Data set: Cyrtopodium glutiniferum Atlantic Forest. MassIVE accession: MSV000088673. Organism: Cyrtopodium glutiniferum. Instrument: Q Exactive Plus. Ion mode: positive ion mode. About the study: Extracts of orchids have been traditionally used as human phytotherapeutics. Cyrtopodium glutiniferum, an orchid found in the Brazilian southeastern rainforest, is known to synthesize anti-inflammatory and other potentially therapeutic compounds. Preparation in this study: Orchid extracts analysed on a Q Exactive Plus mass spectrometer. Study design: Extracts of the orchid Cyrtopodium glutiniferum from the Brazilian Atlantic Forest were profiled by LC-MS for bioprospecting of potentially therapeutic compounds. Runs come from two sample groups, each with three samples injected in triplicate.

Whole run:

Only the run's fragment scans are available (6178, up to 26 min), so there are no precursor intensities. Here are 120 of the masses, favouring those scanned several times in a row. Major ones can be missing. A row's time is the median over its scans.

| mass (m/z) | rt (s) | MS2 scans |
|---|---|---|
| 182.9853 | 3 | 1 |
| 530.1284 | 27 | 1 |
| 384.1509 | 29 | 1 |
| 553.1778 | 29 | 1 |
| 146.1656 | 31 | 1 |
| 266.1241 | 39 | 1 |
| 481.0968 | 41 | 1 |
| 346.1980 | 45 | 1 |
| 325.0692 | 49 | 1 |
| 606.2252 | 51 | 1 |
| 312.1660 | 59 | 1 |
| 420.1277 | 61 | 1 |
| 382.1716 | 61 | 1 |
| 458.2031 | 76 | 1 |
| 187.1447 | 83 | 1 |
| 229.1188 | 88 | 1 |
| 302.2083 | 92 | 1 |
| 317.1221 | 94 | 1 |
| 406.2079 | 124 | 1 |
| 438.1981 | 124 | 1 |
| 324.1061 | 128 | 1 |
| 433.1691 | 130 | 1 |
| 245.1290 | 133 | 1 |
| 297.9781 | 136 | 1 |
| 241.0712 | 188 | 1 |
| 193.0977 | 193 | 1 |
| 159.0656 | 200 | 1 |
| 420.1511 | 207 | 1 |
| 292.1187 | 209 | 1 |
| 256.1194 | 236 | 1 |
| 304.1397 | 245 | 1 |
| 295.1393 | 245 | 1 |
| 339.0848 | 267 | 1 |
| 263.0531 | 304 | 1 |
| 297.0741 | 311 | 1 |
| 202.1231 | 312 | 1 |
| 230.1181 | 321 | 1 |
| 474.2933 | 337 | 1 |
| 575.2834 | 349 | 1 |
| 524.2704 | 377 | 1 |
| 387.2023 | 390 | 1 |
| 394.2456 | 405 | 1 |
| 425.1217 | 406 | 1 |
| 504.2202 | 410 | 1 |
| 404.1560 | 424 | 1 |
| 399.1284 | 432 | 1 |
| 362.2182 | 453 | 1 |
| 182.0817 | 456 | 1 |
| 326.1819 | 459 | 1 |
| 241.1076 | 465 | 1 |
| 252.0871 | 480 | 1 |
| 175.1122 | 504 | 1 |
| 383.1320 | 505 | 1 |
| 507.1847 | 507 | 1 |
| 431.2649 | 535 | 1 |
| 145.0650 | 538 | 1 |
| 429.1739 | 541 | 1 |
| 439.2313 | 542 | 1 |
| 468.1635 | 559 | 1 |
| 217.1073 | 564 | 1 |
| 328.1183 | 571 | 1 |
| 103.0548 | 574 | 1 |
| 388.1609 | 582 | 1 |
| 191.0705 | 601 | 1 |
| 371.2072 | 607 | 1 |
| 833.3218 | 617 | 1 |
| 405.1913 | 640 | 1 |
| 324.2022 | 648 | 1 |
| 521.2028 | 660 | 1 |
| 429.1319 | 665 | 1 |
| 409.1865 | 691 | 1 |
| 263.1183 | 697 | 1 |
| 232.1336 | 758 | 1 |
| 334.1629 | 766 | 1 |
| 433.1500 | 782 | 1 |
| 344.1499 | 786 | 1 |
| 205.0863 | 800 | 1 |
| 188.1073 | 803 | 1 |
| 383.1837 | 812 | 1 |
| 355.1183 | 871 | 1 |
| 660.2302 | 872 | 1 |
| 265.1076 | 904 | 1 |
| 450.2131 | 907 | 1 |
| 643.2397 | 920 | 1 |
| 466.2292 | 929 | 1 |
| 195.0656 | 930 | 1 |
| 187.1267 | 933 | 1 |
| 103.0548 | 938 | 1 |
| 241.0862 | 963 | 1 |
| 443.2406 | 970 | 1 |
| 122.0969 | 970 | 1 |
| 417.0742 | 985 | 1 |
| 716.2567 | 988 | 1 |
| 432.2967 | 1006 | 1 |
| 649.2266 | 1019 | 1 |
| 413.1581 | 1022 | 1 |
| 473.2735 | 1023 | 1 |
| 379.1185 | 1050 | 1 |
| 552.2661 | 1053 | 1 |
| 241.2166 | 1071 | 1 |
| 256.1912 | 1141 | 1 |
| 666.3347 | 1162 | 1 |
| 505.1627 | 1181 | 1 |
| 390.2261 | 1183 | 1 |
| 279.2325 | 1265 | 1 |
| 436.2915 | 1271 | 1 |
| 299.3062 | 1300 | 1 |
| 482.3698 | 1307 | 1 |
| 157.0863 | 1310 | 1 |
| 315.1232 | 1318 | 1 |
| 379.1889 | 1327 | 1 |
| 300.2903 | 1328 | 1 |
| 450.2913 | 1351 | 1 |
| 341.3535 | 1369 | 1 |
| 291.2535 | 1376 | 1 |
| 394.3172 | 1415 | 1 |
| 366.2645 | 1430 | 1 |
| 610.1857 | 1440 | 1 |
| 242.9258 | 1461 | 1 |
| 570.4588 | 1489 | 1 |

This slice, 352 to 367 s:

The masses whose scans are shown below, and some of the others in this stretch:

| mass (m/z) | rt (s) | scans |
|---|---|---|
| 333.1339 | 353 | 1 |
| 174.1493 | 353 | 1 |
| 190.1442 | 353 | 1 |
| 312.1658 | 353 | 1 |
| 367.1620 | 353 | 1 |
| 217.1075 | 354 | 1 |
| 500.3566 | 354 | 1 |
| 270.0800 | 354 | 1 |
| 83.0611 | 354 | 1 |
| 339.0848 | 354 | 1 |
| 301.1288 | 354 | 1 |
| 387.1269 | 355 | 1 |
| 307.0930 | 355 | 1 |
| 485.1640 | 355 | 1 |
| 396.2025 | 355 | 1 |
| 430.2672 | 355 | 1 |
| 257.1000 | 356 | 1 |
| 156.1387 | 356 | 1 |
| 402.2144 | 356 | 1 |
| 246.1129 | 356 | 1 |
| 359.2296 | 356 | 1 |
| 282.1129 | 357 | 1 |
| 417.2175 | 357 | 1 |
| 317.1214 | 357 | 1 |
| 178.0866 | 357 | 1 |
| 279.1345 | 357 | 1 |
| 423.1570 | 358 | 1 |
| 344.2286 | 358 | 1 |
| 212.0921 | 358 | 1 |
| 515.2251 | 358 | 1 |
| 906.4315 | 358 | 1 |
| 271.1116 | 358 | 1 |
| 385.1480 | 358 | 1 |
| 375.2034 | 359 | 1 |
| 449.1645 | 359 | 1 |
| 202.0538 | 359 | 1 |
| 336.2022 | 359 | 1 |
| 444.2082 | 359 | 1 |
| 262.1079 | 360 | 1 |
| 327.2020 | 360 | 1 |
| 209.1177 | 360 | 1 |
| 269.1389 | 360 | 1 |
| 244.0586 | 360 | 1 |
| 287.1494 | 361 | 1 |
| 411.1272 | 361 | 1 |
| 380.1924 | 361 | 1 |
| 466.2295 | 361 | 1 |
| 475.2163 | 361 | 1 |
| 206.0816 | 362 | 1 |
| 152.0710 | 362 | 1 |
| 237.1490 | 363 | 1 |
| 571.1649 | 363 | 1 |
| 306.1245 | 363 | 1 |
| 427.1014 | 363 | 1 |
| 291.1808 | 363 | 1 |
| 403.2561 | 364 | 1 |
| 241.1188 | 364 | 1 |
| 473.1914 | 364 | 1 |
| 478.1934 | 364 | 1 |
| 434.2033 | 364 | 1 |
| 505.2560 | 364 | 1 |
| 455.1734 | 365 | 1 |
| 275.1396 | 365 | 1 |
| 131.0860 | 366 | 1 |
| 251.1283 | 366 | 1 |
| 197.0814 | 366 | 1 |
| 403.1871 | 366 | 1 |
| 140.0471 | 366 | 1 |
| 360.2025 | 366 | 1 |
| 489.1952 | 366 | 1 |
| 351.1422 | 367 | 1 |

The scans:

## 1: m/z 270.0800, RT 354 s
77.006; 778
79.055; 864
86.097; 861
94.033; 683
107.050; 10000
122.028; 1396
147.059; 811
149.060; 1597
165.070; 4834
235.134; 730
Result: Likely formula C12H15NO4S ([M+H]+, ion C12H16NO4S+).
Peak assignments:
- 149.060 C9H9O2+
- 122.028 C3H8NO2S+
- 107.050 C7H7O+
- 94.033 C2H8NOS+
- 86.097 C5H12N+
- 79.055 C6H7+
- 77.006 C2H5OS+

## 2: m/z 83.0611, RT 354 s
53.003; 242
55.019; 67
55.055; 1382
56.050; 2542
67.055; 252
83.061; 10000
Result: Tentative composition C4H7N2+.
Peak assignments:
- 83.061 C4H7N2+ precursor
- 56.050 C3H6N+ (loss of HCN)
Chance of each structure for C4H6N2 [M+H]+:
- Fomepizole, Cc1cn[nH]c1, p=9%
- 4-methylimidazole, Cc1cnc[nH]1, p=7%
- 1-Methylimidazole, Cn1ccnc1, p=5%
- 2-Methylimidazole, Cc1ncc[nH]1, p=4%
- none of these, p=75%

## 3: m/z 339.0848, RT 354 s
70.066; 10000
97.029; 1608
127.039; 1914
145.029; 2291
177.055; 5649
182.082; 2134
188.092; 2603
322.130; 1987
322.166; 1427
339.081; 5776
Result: Fragments with one fitting formula: 127.039 C6H7O3+, 97.029 C5H5O2+. Formula: undetermined. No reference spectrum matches.

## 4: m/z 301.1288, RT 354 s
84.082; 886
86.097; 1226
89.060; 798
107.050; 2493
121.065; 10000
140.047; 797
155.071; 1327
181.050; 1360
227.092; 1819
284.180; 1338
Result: Precursor loses C6H10O4 to 155.071, C6H12O6 to 121.065. Fragments with one fitting formula: 155.071 C8H11O3+, 121.065 C8H9O+, 107.050 C7H7O+, 89.060 C4H9O2+, 86.097 C5H12N+, 84.082 C5H10N+. Formula: undetermined. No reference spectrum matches.

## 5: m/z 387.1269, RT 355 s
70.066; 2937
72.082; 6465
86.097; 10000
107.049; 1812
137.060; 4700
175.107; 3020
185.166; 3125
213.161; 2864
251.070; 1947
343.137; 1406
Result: Fragments with one fitting formula: 107.049 C7H7O+, 86.097 C5H12N+, 72.082 C4H10N+, 70.066 C4H8N+. Formula: undetermined. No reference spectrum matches.

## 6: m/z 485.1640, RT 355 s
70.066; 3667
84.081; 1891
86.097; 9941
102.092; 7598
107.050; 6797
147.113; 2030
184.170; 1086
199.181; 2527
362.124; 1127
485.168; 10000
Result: Fragments with one fitting formula: 107.050 C7H7O+, 102.092 C5H12NO+, 86.097 C5H12N+, 84.081 C5H10N+. Formula: undetermined. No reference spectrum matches.

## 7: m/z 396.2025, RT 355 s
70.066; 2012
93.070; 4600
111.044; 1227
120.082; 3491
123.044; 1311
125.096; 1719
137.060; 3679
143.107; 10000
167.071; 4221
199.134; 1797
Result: Tentative composition C20H30NO7+.
Peak assignments:
- 199.134 C11H19O3+
- 167.071 C9H11O3+
- 143.107 C8H15O2+
- 137.060 C8H9O2+
- 125.096 C8H13O+
- 123.044 C7H7O2+
- 120.082 C8H10N+
- 111.044 C6H7O2+
- 93.070 C7H9+
- 70.066 C4H8N+
Chance of each structure:
- Isoline, CCC1(O)CC(C)C(C)(OC(C)=O)C(=O)OCC2=CCN3CCC(OC1=O)C23 as [M+H]+, p=12%
- Carinol, COc1cc(CC(CO)C(O)(CO)Cc2ccc(O)c(OC)c2)ccc1O as [M+NH4]+, p=4%
- none of these, p=84%

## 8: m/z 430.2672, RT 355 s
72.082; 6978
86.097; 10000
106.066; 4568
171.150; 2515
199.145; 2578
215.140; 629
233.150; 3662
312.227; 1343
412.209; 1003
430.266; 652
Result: Tentative composition C19H36N5O6+.
Peak assignments:
- 430.266 C19H36N5O6+ precursor
- 233.150 C10H21N2O4+
- 215.140 C10H19N2O3+
- 199.145 C10H19N2O2+
- 171.150 C9H19N2O+
- 106.066 C7H8N+
- 86.097 C5H12N+
- 72.082 C4H10N+

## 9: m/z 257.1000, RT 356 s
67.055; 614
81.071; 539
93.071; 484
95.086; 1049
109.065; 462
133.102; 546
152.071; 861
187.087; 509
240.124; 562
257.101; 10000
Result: Fragments with one fitting formula: 133.102 C10H13+, 95.086 C7H11+, 93.071 C7H9+, 81.071 C6H9+, 67.055 C5H7+. Formula: undetermined. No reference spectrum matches.

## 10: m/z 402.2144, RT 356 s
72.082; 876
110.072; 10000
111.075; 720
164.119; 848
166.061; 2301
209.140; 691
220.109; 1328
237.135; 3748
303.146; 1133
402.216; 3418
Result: Tentatively CC(C)C(N)C(=O)NC(Cc1cnc[nH]1)C(=O)NC(Cc1ccccc1)C(=O)O or a related isomer (C20H27N5O4, [M+H]+).
Peak assignments:
- 402.216 C20H28N5O4+ precursor
- 303.146 C15H19N4O3+ (loss of C5H9NO)
- 237.135 C11H17N4O2+
- 220.109 C11H14N3O2+
- 209.140 C10H17N4O+
- 166.061 C7H8N3O2+
- 164.119 C9H14N3+
- 110.072 C5H8N3+
- 72.082 C4H10N+
Chance of each structure for C20H27N5O4 [M+H]+:
- CC(C)C(N)C(=O)NC(Cc1cnc[nH]1)C(=O)NC(Cc1ccccc1)C(=O)O, p=43%
- none of these, p=57%

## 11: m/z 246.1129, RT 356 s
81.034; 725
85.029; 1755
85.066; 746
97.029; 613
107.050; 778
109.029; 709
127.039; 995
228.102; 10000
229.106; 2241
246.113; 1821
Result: The ion is C14H16NO3+.
Peak assignments:
- 246.113 C14H16NO3+ precursor
- 228.102 C14H14NO2+ (loss of H2O)
- 127.039 C6H7O3+
- 109.029 C6H5O2+
- 107.050 C7H7O+
- 97.029 C5H5O2+
- 85.066 C5H9O+
- 85.029 C4H5O2+
- 81.034 C5H5O+

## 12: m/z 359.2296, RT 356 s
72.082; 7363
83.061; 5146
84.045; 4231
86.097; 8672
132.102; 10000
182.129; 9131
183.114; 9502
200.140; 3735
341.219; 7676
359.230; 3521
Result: Tentatively Gln-Val-Leu, CC(C)CC(NC(=O)C(NC(=O)C(N)CCC(N)=O)C(C)C)C(=O)O or a related isomer (C16H30N4O5, [M+H]+).
Peak assignments:
- 359.230 C16H31N4O5+ precursor
- 341.219 C16H29N4O4+ (loss of H2O)
- 200.140 C9H18N3O2+
- 183.114 C9H15N2O2+
- 182.129 C9H16N3O+
- 132.102 C6H14NO2+
- 86.097 C5H12N+
- 84.045 C4H6NO+
- 83.061 C4H7N2+
- 72.082 C4H10N+
Chance of each structure for C16H30N4O5 [M+H]+:
- Gln-Val-Leu, CC(C)CC(NC(=O)C(NC(=O)C(N)CCC(N)=O)C(C)C)C(=O)O, p=17%
- Gln-Val-Ile, CCC(C)C(NC(=O)C(NC(=O)C(N)CCC(N)=O)C(C)C)C(=O)O, p=12%
- none of these, p=71%

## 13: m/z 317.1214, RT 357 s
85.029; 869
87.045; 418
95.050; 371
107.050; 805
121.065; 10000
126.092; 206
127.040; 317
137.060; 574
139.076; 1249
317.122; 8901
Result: Likely formula C12H22O8 ([M+Na]+, ion C12H22NaO8+). A better scan would help confirm this.
Peak assignments:
- 317.122 C12H22NaO8+ precursor
- 139.076 C8H11O2+
- 137.060 C8H9O2+
- 121.065 C8H9O+
- 107.050 C7H7O+
- 87.045 C4H7O2+
- 85.029 C4H5O2+

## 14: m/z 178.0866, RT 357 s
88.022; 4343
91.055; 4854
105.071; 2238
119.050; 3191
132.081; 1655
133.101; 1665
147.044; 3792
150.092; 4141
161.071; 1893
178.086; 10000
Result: The ion is C10H12NO2+.
Peak assignments:
- 178.086 C10H12NO2+ precursor
- 150.092 C9H12NO+ (loss of CO)
- 147.044 C9H7O2+ (loss of CH5N)
- 132.081 C9H10N+ (loss of CH2O2)
- 119.050 C8H7O+ (loss of C2H5NO)
- 105.071 C8H9+ (loss of C2H3NO2)
- 91.055 C7H7+ (loss of C3H5NO2)
Chance of each structure for C10H13NO3 [M+H-H2O]+:
- Tyrosine methyl ester, COC(=O)C(N)Cc1ccc(O)cc1, p=4%
- N-Methyltyrosine, CNC(Cc1ccc(O)cc1)C(=O)O, p=4%
- N-Acetyldopamine, CC(=O)NCCc1ccc(O)c(O)c1, p=3%
- none of these, p=89%

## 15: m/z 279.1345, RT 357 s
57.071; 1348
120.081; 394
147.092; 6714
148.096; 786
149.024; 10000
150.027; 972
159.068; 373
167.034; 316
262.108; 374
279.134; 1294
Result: Tentatively alpha-ribazole, Cc1cc2ncn(C3OC(CO)C(O)C3O)c2cc1C or a related isomer (C14H18N2O4, [M+H]+).
Peak assignments:
- 279.134 C14H19N2O4+ precursor
- 149.024 C8H5O3+
- 147.092 C9H11N2+
- 57.071 C4H9+
Chance of each structure for C14H18N2O4 [M+H]+:
- alpha-ribazole, Cc1cc2ncn(C3OC(CO)C(O)C3O)c2cc1C, p=45%
- none of these, p=55%

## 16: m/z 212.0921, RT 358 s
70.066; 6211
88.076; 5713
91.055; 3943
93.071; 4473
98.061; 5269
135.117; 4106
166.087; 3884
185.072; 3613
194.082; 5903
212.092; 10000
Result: The ion is C10H14NO4+.
Peak assignments:
- 212.092 C10H14NO4+ precursor
- 194.082 C10H12NO3+ (loss of H2O)
- 166.087 C9H12NO2+ (loss of CH2O2)
- 98.061 C5H8NO+
- 93.071 C7H9+
- 91.055 C7H7+
- 88.076 C4H10NO+
- 70.066 C4H8N+

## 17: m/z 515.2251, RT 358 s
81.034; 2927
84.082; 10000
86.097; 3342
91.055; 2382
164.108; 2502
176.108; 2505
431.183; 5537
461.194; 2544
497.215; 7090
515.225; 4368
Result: Precursor loses H2O to 497.215, 3 H2O to 461.194. Ranked ion formulas (unconfirmed): C23H35N2O11+ 0.61. Under C23H35N2O11+: fragments: 497.215 C23H33N2O10+, 461.194 C23H29N2O8+, 431.183 C22H27N2O7+, 176.108 C11H14NO+, 164.108 C10H14NO+, 91.055 C7H7+, 86.097 C5H12N+, 84.082 C5H10N+, 81.034 C5H5O+. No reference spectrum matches.

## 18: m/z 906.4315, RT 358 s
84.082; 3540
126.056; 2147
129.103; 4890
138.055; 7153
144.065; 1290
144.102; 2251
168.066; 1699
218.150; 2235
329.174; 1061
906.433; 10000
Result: Fragments with one fitting formula: 144.102 C7H14NO2+, 138.055 C7H8NO2+, 129.103 C6H13N2O+, 126.056 C6H8NO2+, 84.082 C5H10N+. Formula: undetermined. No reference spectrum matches.

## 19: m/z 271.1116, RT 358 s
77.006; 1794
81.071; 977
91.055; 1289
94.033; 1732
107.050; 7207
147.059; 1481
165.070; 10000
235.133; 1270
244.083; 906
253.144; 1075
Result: Ranked ion formulas (unconfirmed): C12H19N2O3S+ 0.61. Top candidate: [M+H]+ of C12H18N2O3S. Under C12H19N2O3S+: assigned product ions: 165.070 C5H13N2O2S+, 147.059 C5H11N2OS+, 107.050 C7H7O+, 94.033 C2H8NOS+, 91.055 C7H7+, 81.071 C6H9+, 77.006 C2H5OS+. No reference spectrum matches.

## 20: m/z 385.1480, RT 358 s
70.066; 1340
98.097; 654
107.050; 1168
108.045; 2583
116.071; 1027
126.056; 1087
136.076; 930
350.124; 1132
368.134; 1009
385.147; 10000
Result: Fragments with one fitting formula: 136.076 C8H10NO+, 126.056 C6H8NO2+, 116.071 C5H10NO2+, 108.045 C6H6NO+, 107.050 C7H7O+, 98.097 C6H12N+. Formula: undetermined. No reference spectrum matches.

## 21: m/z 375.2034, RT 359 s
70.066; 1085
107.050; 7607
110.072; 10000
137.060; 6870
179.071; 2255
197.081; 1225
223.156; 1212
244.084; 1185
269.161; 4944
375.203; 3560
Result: Tentative composition C19H27N4O4+.
Peak assignments:
- 375.203 C19H27N4O4+ precursor
- 269.161 C12H21N4O3+
- 197.081 C10H13O4+
- 179.071 C10H11O3+
- 137.060 C8H9O2+
- 110.072 C5H8N3+
- 107.050 C7H7O+
- 70.066 C4H8N+

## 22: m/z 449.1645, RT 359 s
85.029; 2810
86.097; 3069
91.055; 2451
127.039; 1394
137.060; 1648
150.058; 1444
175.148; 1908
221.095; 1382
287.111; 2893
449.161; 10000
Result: Precursor loses C6H10O5 to 287.111. Fragments with one fitting formula: 137.060 C8H9O2+, 127.039 C6H7O3+, 91.055 C7H7+, 86.097 C5H12N+, 85.029 C4H5O2+. Formula: undetermined. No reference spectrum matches.

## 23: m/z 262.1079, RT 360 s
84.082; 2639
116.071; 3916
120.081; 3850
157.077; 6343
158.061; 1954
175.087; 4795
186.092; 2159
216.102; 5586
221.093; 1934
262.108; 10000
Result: Comes out with scan 15, and the two masses fit one molecule, C14H18N2O4, as [M+H]+ there and [M+H-NH3]+ here. That would make the ion C14H16NO4+.
Peak assignments:
- 262.108 C14H16NO4+ precursor
- 216.102 C13H14NO2+ (loss of CH2O2)
- 186.092 C12H12NO+ (loss of C2H4O3)
- 158.061 C10H8NO+
- 120.081 C8H10N+
- 116.071 C5H10NO2+
- 84.082 C5H10N+

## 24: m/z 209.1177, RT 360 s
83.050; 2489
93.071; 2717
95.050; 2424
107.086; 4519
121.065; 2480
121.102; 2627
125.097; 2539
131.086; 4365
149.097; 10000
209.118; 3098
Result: The ion is C12H17O3+.
Peak assignments:
- 209.118 C12H17O3+ precursor
- 149.097 C10H13O+ (loss of C2H4O2)
- 131.086 C10H11+ (loss of C2H6O3)
- 125.097 C8H13O+ (loss of C4H4O2)
- 121.102 C9H13+ (loss of C3H4O3)
- 121.065 C8H9O+ (loss of C4H8O2)
- 107.086 C8H11+
- 95.050 C6H7O+
- 93.071 C7H9+
- 83.050 C5H7O+

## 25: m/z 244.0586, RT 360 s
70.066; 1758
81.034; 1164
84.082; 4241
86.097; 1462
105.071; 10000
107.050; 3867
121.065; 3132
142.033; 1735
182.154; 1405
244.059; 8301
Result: Tentative composition C11H11NNaO4+. This ion alone may not settle the call.
Peak assignments:
- 244.059 C11H11NNaO4+ precursor
- 121.065 C8H9O+
- 107.050 C7H7O+
- 105.071 C8H9+
- 81.034 C5H5O+
- 70.066 C4H8N+

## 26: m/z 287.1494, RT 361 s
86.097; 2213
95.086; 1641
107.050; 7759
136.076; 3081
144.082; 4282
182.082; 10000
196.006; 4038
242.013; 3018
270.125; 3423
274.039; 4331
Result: Precursor loses NH3 to 270.125. Fragments with one fitting formula: 144.082 C10H10N+, 136.076 C8H10NO+, 107.050 C7H7O+, 95.086 C7H11+, 86.097 C5H12N+. Formula: undetermined. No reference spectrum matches.

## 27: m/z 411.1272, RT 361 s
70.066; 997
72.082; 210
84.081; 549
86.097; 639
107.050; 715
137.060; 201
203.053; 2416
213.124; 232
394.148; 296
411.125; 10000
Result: Fragments with one fitting formula: 107.050 C7H7O+, 86.097 C5H12N+, 84.081 C5H10N+, 72.082 C4H10N+. Formula: undetermined. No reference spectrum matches.

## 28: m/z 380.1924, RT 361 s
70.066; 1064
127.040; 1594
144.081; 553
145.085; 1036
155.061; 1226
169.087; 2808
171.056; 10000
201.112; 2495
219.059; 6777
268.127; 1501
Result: Tentative composition C17H26N5O5+. A better scan would help confirm this.
Peak assignments:
- 171.056 C10H7N2O+
- 169.087 C9H13O3+
- 155.061 C10H7N2+
- 144.081 C10H10N+
- 127.040 C6H7O3+
- 70.066 C4H8N+

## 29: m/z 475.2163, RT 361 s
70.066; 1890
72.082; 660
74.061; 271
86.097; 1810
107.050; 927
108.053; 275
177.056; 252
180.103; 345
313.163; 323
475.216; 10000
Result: Fragments with one fitting formula: 107.050 C7H7O+, 86.097 C5H12N+, 74.061 C3H8NO+, 72.082 C4H10N+. Formula: undetermined. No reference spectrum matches.

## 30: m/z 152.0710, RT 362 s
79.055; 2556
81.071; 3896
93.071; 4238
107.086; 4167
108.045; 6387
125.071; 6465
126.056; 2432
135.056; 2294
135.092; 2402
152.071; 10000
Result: The ion is C8H10NO2+.
Peak assignments:
- 152.071 C8H10NO2+ precursor
- 126.056 C6H8NO2+ (loss of C2H2)
- 108.045 C6H6NO+ (loss of C2H4O)
- 93.071 C7H9+ (loss of CHNO2)
- 81.071 C6H9+ (loss of C2HNO2)
- 79.055 C6H7+ (loss of C2H3NO2)

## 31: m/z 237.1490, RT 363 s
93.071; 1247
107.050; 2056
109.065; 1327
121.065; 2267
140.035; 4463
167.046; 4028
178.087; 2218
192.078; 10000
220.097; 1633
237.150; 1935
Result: Tentative composition C14H21O3+.

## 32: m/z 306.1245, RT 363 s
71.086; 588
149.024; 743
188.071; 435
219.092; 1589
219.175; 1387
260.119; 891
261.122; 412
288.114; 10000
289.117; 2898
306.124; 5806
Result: Likely formula C18H15N3O2 ([M+H]+, ion C18H16N3O2+).
Peak assignments:
- 306.124 C18H16N3O2+ precursor
- 288.114 C18H14N3O+ (loss of H2O)
- 260.119 C17H14N3+ (loss of CH2O2)
- 219.092 C15H11N2+ (loss of C3H5NO2)
- 188.071 C11H10NO2+

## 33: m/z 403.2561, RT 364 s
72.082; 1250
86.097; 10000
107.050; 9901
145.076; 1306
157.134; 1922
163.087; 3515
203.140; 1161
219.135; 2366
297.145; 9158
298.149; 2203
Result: Tentative composition C18H35N4O6+. The call may need more than this one scan.
Peak assignments:
- 219.135 C9H19N2O4+
- 203.140 C9H19N2O3+
- 163.087 C9H11N2O+
- 157.134 C8H17N2O+
- 145.076 C9H9N2+
- 107.050 C7H7O+
- 86.097 C5H12N+
- 72.082 C4H10N+

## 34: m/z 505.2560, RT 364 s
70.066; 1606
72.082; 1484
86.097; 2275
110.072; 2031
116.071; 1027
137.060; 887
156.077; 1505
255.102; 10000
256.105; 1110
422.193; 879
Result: Fragments with one fitting formula: 156.077 C6H10N3O2+, 116.071 C5H10NO2+, 110.072 C5H8N3+, 86.097 C5H12N+, 72.082 C4H10N+. Formula: undetermined. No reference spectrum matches.

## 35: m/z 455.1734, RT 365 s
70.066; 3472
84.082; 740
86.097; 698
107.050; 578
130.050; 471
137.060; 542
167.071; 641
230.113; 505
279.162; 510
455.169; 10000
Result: Fragments with one fitting formula: 130.050 C5H8NO3+, 107.050 C7H7O+, 86.097 C5H12N+, 84.082 C5H10N+. Formula: undetermined. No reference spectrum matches.

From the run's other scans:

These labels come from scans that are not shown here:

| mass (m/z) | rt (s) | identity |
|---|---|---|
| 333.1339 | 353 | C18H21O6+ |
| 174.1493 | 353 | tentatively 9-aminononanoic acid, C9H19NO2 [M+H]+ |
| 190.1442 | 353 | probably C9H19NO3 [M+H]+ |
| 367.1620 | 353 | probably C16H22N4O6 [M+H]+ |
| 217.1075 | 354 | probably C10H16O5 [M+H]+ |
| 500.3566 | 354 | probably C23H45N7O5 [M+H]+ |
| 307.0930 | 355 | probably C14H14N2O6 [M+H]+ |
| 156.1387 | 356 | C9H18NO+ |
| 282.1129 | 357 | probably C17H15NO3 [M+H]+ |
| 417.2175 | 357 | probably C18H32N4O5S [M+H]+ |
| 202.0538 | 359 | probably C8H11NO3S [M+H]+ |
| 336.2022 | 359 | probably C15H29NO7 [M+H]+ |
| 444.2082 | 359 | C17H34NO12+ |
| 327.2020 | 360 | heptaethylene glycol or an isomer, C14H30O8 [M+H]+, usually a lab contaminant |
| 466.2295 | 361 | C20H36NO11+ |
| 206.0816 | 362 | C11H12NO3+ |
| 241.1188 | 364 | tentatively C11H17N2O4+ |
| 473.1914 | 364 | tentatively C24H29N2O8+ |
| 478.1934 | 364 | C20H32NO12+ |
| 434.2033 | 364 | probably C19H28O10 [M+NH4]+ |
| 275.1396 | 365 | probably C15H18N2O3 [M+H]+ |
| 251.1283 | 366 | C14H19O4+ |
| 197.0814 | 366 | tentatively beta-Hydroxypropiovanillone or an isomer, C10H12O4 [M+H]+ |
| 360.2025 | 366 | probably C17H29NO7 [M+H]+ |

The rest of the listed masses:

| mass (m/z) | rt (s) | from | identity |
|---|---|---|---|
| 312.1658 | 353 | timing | probably [M+NH4]+ of the molecule that gives 317.1214 (C12H22O8) |
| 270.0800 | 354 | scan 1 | probably C12H15NO4S [M+H]+ |
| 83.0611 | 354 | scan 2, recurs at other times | tentatively C4H7N2+ (perhaps background, or a peak's tail) |
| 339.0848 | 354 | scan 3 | unassigned |
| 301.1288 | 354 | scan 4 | unassigned |
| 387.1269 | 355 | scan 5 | unassigned |
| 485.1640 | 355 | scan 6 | unassigned |
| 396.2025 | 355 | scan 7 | tentatively C20H30NO7+ |
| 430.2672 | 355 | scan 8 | tentatively C19H36N5O6+ |
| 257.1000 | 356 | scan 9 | unassigned |
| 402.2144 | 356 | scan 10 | tentatively CC(C)C(N)C(=O)NC(Cc1cnc[nH]1)C(=O)NC(Cc1ccccc1)C(=O)O or an isomer, C20H27N5O4 [M+H]+ |
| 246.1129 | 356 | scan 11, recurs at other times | C14H16NO3+ (perhaps background, or a peak's tail) |
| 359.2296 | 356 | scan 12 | tentatively Gln-Val-Leu or an isomer, C16H30N4O5 [M+H]+ |
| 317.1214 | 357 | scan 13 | probably C12H22O8 [M+Na]+ |
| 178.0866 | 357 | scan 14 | C10H12NO2+ |
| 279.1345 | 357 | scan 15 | tentatively alpha-ribazole or an isomer, C14H18N2O4 [M+H]+ |
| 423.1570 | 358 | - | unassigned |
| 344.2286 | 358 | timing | probably [M+NH4]+ of the molecule that gives 327.2020 (heptaethylene glycol or an isomer), usually a lab contaminant |
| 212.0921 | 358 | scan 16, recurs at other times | C10H14NO4+ (perhaps background, or a peak's tail) |
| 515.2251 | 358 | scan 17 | unassigned |
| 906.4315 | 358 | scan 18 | unassigned |
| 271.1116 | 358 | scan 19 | unassigned |
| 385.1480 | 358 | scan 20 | unassigned |
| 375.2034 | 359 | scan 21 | tentatively C19H27N4O4+ |
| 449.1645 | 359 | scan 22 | unassigned |
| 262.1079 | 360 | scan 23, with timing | probably [M+H-NH3]+ of the molecule that gives 279.1345 (tentatively alpha-ribazole or an isomer) |
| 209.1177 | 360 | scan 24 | C12H17O3+ |
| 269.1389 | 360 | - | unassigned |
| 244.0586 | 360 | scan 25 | tentatively C11H11NNaO4+ |
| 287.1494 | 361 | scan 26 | unassigned |
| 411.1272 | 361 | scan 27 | unassigned |
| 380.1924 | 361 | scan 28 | tentatively C17H26N5O5+ |
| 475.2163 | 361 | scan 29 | unassigned |
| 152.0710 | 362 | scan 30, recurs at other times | C8H10NO2+ (perhaps background, or a peak's tail) |
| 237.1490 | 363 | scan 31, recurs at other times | tentatively C14H21O3+ (perhaps background, or a peak's tail) |
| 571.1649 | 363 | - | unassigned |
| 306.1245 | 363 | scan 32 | probably C18H15N3O2 [M+H]+ |
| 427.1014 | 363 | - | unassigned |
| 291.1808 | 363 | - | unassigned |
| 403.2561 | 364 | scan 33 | tentatively C18H35N4O6+ |
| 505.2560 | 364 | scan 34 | unassigned |
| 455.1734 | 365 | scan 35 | unassigned |
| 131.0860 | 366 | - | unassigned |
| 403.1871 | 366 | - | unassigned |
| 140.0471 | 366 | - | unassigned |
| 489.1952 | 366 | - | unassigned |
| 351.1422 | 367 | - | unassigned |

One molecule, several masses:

- At 357 s, 2 masses probably come from one molecule, C12H22O8: 317.1214 [M+Na]+ and 312.1658 [M+NH4]+.
- At 357 s, 2 masses probably come from one molecule, tentatively alpha-ribazole or an isomer (C14H18N2O4): 279.1345 [M+H]+ and 262.1079 [M+H-NH3]+.
- At 360 s, 2 masses probably come from one molecule, heptaethylene glycol or an isomer (C14H30O8), usually a lab contaminant: 327.2020 [M+H]+ and 344.2286 [M+NH4]+.